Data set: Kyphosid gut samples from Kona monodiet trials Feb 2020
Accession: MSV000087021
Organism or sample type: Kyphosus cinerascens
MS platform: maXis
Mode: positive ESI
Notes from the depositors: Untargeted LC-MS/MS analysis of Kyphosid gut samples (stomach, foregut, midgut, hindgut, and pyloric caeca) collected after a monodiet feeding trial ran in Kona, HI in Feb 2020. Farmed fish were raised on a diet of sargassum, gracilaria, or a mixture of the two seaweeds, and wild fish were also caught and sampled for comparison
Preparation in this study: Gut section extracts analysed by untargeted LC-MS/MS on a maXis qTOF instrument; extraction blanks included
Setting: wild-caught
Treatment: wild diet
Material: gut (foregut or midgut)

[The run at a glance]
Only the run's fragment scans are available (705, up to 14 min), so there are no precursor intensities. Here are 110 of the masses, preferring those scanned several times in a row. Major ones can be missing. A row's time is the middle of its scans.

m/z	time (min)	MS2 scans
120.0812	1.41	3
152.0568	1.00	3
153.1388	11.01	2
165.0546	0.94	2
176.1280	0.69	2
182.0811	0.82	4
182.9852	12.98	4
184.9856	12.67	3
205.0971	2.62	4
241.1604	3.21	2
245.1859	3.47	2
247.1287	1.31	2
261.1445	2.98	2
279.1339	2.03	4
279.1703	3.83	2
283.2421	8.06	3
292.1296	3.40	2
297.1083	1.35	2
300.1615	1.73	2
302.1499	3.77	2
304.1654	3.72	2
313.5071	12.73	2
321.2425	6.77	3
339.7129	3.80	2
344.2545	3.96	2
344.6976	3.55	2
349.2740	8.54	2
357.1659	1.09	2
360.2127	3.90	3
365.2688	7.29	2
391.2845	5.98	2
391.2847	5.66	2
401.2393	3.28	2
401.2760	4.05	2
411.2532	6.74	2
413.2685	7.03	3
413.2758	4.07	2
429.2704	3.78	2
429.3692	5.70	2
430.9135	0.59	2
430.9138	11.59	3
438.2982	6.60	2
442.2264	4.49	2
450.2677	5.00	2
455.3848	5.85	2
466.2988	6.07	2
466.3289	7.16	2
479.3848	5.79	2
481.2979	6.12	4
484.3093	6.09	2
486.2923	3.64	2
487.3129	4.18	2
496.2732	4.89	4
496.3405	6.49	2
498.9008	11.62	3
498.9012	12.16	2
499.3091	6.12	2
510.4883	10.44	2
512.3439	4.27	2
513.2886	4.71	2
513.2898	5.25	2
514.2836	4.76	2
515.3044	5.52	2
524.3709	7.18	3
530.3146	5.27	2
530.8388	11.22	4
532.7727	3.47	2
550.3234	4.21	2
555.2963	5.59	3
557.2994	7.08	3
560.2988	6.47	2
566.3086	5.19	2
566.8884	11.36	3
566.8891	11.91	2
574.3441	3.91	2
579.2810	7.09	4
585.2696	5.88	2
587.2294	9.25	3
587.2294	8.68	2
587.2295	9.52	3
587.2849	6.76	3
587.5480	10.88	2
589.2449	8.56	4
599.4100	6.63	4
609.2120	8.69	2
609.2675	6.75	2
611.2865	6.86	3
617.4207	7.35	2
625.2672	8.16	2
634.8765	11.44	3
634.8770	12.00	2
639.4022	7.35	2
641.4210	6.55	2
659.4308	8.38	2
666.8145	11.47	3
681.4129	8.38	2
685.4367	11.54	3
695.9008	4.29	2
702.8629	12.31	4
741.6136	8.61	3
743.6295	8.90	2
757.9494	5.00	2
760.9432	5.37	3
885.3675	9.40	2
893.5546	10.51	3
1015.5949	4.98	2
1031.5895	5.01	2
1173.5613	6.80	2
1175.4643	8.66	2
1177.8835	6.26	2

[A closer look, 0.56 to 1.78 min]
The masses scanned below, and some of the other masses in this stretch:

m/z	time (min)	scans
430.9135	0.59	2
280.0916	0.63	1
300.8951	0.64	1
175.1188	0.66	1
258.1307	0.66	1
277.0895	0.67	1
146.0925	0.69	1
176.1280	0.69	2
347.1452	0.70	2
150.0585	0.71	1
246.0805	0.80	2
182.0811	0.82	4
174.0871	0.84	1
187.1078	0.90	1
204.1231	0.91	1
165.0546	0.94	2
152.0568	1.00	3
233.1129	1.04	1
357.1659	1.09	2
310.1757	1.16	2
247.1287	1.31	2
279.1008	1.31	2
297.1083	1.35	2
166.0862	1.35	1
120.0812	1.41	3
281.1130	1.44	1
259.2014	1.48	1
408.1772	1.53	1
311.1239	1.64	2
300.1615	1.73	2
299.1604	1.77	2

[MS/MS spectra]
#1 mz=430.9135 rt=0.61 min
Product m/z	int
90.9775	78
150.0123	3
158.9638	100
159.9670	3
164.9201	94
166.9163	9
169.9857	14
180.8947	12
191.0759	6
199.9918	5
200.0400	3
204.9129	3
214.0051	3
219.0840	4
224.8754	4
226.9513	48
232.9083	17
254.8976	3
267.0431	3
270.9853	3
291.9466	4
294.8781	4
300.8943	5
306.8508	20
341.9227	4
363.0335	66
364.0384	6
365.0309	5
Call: Reads as salt cluster ion. (p = 0.80)

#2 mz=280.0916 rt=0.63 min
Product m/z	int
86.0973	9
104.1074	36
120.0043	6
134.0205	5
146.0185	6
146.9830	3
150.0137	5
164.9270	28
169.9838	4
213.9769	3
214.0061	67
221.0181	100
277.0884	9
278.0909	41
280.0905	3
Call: Tentatively Glycero-3-phosphocholine, C[N+](C)(C)CCOP(=O)([O-])OCC(O)CO or a related isomer (C8H20NO6P, [M+Na]+). (p = 0.58).
Peaks:
- 86.0973 C5H12N+ (C3H8NaO6P lost)
- 104.1074 C5H14NO+ (C3H6NaO5P lost)
- 221.0181 C5H11NaO6P+ (C3H9N lost)
- 280.0905 C8H20NNaO6P+ (precursor)
Chance of each structure for C8H20NO6P [M+Na]+:
- Glycero-3-phosphocholine, C[N+](C)(C)CCOP(=O)([O-])OCC(O)CO (34%)
- beta-glycerylphosphocholine, C[N+](C)(C)CCOP(=O)([O-])OC(CO)CO (3%)
- something else (63%)

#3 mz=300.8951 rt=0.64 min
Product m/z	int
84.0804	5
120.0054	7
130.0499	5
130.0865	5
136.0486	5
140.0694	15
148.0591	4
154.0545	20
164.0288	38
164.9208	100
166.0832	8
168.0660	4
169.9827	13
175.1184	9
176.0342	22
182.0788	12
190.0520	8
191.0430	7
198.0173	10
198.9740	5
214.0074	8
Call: Reads as inorganic or metal-containing ion. This scan alone may not settle the call. (p = 0.77)

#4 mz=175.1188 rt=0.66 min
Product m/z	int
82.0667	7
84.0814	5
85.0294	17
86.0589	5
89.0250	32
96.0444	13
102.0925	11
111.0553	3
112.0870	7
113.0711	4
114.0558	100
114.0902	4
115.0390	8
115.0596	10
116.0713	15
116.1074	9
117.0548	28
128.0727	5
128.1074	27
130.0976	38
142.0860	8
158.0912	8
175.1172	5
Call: Tentatively Arginine, NC(N)=NCCCC(N)C(=O)O (C6H14N4O2, [M+H]+). (p = 0.58). Likely class: Carboxylic acids and derivatives. This scan alone may not settle the call.
Peaks:
- 84.0814 C5H10N+ (CH5N3O2 lost)
- 85.0294 C4H5O2+ (C2H10N4 lost)
- 96.0444 C5H6NO+
- 112.0870 C5H10N3+ (CH5NO2 lost)
- 113.0711 C5H9N2O+ (CH6N2O lost)
- 114.0558 C5H8NO2+ (CH7N3 lost)
- 116.0713 C5H10NO2+ (CH5N3 lost)
- 130.0976 C5H12N3O+ (CH3NO lost)
- 175.1172 C6H15N4O2+ (precursor)
Chance of each structure for C6H14N4O2 [M+H]+:
- Arginine, NC(N)=NCCCC(N)C(=O)O (58%)
- something else (42%)

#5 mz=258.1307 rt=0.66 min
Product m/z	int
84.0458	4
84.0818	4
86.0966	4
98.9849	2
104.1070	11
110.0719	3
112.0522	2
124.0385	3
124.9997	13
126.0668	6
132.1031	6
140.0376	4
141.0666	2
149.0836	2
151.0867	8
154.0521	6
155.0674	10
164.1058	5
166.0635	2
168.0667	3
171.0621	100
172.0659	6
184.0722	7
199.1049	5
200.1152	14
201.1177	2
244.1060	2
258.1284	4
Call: By mass alone: 151.0867 C8H11N2O+, 104.1070 C5H14NO+. No formula scored well. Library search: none.

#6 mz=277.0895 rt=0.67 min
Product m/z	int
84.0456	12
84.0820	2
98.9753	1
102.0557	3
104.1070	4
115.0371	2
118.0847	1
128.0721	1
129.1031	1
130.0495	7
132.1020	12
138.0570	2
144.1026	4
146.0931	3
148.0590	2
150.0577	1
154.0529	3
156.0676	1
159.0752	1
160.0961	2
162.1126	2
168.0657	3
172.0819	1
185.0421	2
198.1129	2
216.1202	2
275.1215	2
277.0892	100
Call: Losses from the precursor: C6H10O5 to 115.0371. By mass alone: 168.0657 C8H10NO3+, 130.0495 C5H8NO3+. No formula scored well. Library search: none.

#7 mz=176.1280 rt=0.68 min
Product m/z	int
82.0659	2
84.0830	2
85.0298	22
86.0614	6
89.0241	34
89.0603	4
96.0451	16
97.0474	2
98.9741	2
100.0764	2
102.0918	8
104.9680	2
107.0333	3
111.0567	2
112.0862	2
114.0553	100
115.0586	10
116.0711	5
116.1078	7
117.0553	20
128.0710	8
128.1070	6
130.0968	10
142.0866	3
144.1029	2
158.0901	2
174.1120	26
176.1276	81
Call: Ion formula C8H18NO3+; adduct and structure open. (p = 0.96).
Peaks:
- 89.0241 C3H5O3+ (C5H13N lost)
- 89.0603 C4H9O2+ (C4H9NO lost)
- 96.0451 C5H6NO+
- 102.0918 C5H12NO+ (C3H6O2 lost)
- 114.0553 C5H8NO2+
- 116.0711 C5H10NO2+ (C3H8O lost)
- 116.1078 C6H14NO+ (C2H4O2 lost)
- 117.0553 C5H9O3+ (C3H9N lost)
- 128.0710 C6H10NO2+
- 128.1070 C7H14NO+ (CH4O2 lost)
- 176.1276 C8H18NO3+ (precursor)
Chance of each structure for C8H18NO3 [M]+:
- [(2R)-2-hydroxy-4-methoxy-4-oxobutyl]-trimethylazanium, COC(=O)CC(O)C[N+](C)(C)C (18%)
- COC(=O)C(O)CC[N+](C)(C)C (in silico) (3%)
- something else (79%)

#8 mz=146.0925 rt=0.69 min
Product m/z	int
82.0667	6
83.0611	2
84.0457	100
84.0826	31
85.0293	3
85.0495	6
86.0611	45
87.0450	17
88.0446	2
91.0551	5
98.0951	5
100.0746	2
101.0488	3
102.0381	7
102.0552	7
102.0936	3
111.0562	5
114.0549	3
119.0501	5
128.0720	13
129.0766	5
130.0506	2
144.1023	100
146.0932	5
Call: Ion formula C5H12N3O2+; adduct and structure open. This scan alone may not settle the call.

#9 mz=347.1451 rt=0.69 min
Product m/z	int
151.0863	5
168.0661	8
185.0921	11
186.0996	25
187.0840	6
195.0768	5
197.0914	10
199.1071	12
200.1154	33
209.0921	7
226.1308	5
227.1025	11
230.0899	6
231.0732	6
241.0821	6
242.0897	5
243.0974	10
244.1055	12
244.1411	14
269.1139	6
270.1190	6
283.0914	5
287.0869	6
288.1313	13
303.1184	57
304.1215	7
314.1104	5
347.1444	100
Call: Tentative: Porphyra-334 (C14H22N2O8, [M+H]+), COC1=C(NC(C(=O)O)C(C)O)CC(O)(CO)CC1=NCC(=O)O, or a close isomer. (Organic acids and derivatives > Carboxylic acids and derivatives).
Peaks:
- 185.0921 C8H13N2O3+ (C6H10O5 lost)
- 195.0768 C9H11N2O3+ (C5H12O5 lost)
- 197.0914 C9H13N2O3+ (C5H10O5 lost)
- 199.1071 C9H15N2O3+ (C5H8O5 lost)
- 209.0921 C10H13N2O3+ (C4H10O5 lost)
- 227.1025 C10H15N2O4+ (C4H8O4 lost)
- 230.0899 C9H14N2O5+•
- 241.0821 C10H13N2O5+ (C4H10O3 lost)
- 243.0974 C10H15N2O5+ (C4H8O3 lost)
- 244.1055 C10H16N2O5+•
- 270.1190 C9H20NO8+ (C5H3N lost)
- 287.0869 C11H15N2O7+ (C3H8O lost)
- 288.1313 C12H20N2O6+•
- 303.1184 C12H19N2O7+ (C2H4O lost)
- 347.1444 C14H23N2O8+ (precursor)

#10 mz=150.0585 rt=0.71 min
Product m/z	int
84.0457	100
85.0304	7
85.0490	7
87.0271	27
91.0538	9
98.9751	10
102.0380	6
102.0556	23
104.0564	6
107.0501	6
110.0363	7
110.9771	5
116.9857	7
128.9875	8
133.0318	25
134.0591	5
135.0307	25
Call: Ion formula C5H12NO2S+; adduct and structure open. This scan alone may not settle the call.

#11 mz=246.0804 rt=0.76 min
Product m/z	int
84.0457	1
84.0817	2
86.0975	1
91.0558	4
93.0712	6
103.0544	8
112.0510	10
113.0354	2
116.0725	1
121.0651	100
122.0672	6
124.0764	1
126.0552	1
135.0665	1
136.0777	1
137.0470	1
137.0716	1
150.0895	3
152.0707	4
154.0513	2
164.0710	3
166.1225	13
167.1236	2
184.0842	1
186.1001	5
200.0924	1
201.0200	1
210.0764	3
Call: C10H16NO4S+; most likely C10H15NO4S as [M+H]+. No structure assigned. (p = 0.93). Likely class: Organic sulfuric acids and derivatives.
Peaks:
- 103.0544 C8H7+
- 121.0651 C8H9O+ (C2H7NO3S lost)
- 166.1225 C10H16NO+ (SO3 lost)
Chance of each structure for C10H15NO4S [M+H]+:
- CN(C)CCc1ccc(OS(=O)(=O)O)cc1 (in silico) (22%)
- something else (78%)

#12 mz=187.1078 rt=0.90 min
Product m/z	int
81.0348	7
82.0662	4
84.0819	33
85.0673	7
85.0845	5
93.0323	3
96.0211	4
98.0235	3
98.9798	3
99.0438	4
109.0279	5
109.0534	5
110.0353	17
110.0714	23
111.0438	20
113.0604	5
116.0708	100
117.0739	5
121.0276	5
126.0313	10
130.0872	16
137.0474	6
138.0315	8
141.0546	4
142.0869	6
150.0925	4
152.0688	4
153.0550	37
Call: C8H15N2O3+; most likely C8H14N2O3 as [M+H]+. No structure assigned. (p = 0.84). Likely class: Carboxylic acids and derivatives. This scan alone may not settle the call.
Peaks:
- 109.0279 C6H5O2+
- 111.0438 C6H7O2+ (C2H8N2O lost)
- 113.0604 C6H9O2+ (C2H6N2O lost)
- 116.0708 C5H10NO2+ (C3H5NO lost)
- 126.0313 C6H6O3+•
- 130.0872 C6H12NO2+ (C2H3NO lost)
- 141.0546 C7H9O3+ (CH6N2 lost)
- 142.0869 C7H12NO2+ (CH3NO lost)
Chance of each structure for C8H14N2O3 [M+H]+:
- Alanyl-proline, CC(N)C(=O)N1CCCC1C(=O)O (11%)
- 1-[2-(methylamino)acetyl]pyrrolidine-2-carboxylic acid, CNCC(=O)N1CCCC1C(=O)O (3%)
- something else (86%)

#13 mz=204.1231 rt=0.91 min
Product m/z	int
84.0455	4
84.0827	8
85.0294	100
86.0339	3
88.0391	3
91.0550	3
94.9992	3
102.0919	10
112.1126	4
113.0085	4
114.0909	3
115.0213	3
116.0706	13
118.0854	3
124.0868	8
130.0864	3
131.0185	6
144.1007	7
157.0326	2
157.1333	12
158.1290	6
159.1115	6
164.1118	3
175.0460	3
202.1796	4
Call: Ion formula C9H18NO4+; adduct and structure open. (p = 1.00).
Peaks:
- 85.0294 C4H5O2+ (C5H13NO2 lost)
- 102.0919 C5H12NO+ (C4H6O3 lost)
- 116.0706 C5H10NO2+ (C4H8O2 lost)

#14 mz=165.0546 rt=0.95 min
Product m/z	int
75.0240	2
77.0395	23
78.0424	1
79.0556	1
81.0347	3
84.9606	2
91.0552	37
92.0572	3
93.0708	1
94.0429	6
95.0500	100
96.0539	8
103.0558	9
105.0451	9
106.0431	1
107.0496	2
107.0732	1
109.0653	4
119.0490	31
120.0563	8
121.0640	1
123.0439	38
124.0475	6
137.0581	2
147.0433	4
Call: Best ion formula, uncertain: C9H9O3+. This scan alone may not settle the call. (p = 0.77).
Peaks:
- 77.0395 C6H5+ (C3H4O3 lost)
- 91.0552 C7H7+ (C2H2O3 lost)
- 95.0500 C6H7O+ (C3H2O2 lost)
- 109.0653 C7H9O+ (C2O2 lost)
- 119.0490 C8H7O+ (CH2O2 lost)
- 123.0439 C7H7O2+ (C2H2O lost)

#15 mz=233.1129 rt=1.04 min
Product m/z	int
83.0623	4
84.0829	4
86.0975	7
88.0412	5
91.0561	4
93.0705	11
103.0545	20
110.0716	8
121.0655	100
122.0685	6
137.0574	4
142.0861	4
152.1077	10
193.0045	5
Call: By mass alone: 110.0716 C5H8N3+, 103.0545 C8H7+, 93.0705 C7H9+. No formula scored well. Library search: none.

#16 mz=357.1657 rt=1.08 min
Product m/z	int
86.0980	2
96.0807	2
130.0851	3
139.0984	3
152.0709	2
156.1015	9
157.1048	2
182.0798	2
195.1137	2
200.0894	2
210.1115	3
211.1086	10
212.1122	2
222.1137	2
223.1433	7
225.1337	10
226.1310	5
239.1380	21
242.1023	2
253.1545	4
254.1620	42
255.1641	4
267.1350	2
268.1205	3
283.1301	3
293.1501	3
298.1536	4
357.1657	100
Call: Losses from the precursor: C6H10O4 to 211.1086. By mass alone: 152.0709 C8H10NO2+, 139.0984 C6H11N4+, 96.0807 C6H10N+. No formula scored well. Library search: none.

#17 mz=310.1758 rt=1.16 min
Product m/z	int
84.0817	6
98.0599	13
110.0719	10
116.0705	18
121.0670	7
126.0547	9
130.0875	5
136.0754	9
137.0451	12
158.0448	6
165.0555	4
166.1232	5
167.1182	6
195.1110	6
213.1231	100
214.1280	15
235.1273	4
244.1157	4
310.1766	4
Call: Tentatively Pro-Pro-Pro, O=C(O)C1CCCN1C(=O)C1CCCN1C(=O)C1CCCN1 or a related isomer (C15H23N3O4, [M+H]+). (p = 0.66).
Peaks:
- 84.0817 C5H10N+
- 98.0599 C5H8NO+
- 110.0719 C5H8N3+
- 116.0705 C5H10NO2+ (C10H14N2O2 lost)
- 126.0547 C6H8NO2+ (C9H16N2O2 lost)
- 136.0754 C8H10NO+ (C7H14N2O3 lost)
- 158.0448 C6H8NO4+ (C9H16N2 lost)
- 165.0555 C9H9O3+ (C6H15N3O lost)
- 166.1232 C10H16NO+ (C5H8N2O3 lost)
- 167.1182 C9H15N2O+ (C6H9NO3 lost)
- 213.1231 C10H17N2O3+ (C5H7NO lost)
- 310.1766 C15H24N3O4+ (precursor)

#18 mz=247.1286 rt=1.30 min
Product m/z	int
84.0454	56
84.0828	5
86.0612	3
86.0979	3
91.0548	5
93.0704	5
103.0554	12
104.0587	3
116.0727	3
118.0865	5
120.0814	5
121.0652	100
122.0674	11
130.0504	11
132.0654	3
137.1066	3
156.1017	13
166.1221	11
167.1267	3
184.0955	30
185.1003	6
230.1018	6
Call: C10H19N2O5+; most likely C10H18N2O5 as [M+H]+. No structure assigned. (p = 0.97).
Peaks:
- 84.0454 C4H6NO+ (C6H13NO4 lost)
- 91.0548 C7H7+
- 93.0704 C7H9+ (C3H10N2O5 lost)
- 118.0865 C5H12NO2+ (C5H7NO3 lost)
- 120.0814 C8H10N+
- 121.0652 C8H9O+
- 130.0504 C5H8NO3+ (C5H11NO2 lost)
- 156.1017 C8H14NO2+ (C2H5NO3 lost)
- 230.1018 C10H16NO5+ (NH3 lost)
Chance of each structure for C10H18N2O5 [M+H]+:
- gamma-glutamylvaline, CC(C)C(NC(=O)CCC(N)C(=O)O)C(=O)O (24%)
- something else (76%)

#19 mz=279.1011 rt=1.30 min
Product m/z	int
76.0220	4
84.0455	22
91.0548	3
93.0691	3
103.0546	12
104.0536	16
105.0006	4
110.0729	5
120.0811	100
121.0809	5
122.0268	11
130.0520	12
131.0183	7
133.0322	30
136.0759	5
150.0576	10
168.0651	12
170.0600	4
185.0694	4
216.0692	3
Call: Tentatively gamma-Glutamylmethionine, CSCCC(NC(=O)CCC(N)C(=O)O)C(=O)O (C10H18N2O5S, [M+H]+). (p = 0.53). Likely class: Carboxylic acids and derivatives.
Peaks:
- 103.0546 C8H7+
- 104.0536 C4H10NS+ (C6H9NO5 lost)
- 105.0006 C3H5O2S+ (C7H14N2O3 lost)
- 120.0811 C8H10N+
- 122.0268 C3H8NO2S+ (C7H11NO3 lost)
- 130.0520 C8H6N2+•
- 133.0322 C5H9O2S+ (C5H10N2O3 lost)
- 136.0759 C8H10NO+
- 150.0576 C5H12NO2S+ (C5H7NO3 lost)
- 168.0651 C8H10NO3+
Chance of each structure for C10H18N2O5S [M+H]+:
- gamma-Glutamylmethionine, CSCCC(NC(=O)CCC(N)C(=O)O)C(=O)O (53%)
- something else (47%)

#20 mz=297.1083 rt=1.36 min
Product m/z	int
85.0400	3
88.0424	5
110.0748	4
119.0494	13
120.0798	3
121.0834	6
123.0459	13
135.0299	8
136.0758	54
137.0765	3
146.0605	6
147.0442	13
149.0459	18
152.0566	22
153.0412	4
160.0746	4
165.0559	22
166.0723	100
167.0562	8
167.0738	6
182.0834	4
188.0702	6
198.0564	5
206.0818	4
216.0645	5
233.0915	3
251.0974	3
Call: Ion formula C13H17N2O6+; adduct and structure open. This scan alone may not settle the call.

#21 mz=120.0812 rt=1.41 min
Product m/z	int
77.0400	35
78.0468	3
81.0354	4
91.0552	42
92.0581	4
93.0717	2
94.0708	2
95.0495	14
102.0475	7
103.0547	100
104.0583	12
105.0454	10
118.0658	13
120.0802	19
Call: Best ion formula, uncertain: C8H10N+. This scan alone may not settle the call. (p = 0.89).
Peaks:
- 91.0552 C7H7+ (CH3N lost)
- 103.0547 C8H7+ (NH3 lost)
- 120.0802 C8H10N+ (precursor)

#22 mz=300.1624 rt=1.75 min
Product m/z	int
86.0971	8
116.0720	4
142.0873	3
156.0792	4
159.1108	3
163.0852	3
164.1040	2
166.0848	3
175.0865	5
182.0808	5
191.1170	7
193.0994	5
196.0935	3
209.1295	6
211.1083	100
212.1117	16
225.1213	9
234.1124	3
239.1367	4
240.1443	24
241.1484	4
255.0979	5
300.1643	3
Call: Best ion formula, uncertain: C14H23N2O5+. What was isolated is the M+1 isotope of that ion. (p = 0.51)

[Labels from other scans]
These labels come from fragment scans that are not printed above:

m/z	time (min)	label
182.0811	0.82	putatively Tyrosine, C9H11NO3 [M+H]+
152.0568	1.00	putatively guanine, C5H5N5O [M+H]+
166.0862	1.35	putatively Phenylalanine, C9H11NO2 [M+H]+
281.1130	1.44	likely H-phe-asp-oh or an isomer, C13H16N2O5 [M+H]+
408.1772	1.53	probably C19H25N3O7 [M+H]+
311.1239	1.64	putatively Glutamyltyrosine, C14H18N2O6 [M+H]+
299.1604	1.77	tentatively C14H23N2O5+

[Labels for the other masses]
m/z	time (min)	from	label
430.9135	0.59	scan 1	probably a salt cluster ion
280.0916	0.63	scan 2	tentatively Glycero-3-phosphocholine or an isomer, C8H20NO6P [M+Na]+
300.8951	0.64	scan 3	probably an inorganic or metal-containing ion
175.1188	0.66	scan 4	tentatively Arginine, C6H14N4O2 [M+H]+
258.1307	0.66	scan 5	unassigned
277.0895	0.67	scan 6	unassigned
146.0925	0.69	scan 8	probably C5H12N3O2+
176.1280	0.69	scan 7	C8H18NO3+
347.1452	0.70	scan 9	tentatively Porphyra-334 or an isomer, C14H22N2O8 [M+H]+
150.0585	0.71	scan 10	probably C5H12NO2S+
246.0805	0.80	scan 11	probably C10H15NO4S [M+H]+
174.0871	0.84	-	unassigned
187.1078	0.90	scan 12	probably C8H14N2O3 [M+H]+
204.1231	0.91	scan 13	C9H18NO4+
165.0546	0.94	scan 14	tentatively C9H9O3+
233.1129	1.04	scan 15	unassigned
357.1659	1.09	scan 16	unassigned
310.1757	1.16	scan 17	tentatively Pro-Pro-Pro or an isomer, C15H23N3O4 [M+H]+
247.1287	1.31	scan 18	probably C10H18N2O5 [M+H]+
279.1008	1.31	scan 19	tentatively gamma-Glutamylmethionine, C10H18N2O5S [M+H]+
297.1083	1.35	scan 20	probably C13H17N2O6+
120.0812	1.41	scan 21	tentatively C8H10N+
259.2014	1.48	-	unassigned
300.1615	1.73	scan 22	perhaps an isotope peak of C14H23N2O5+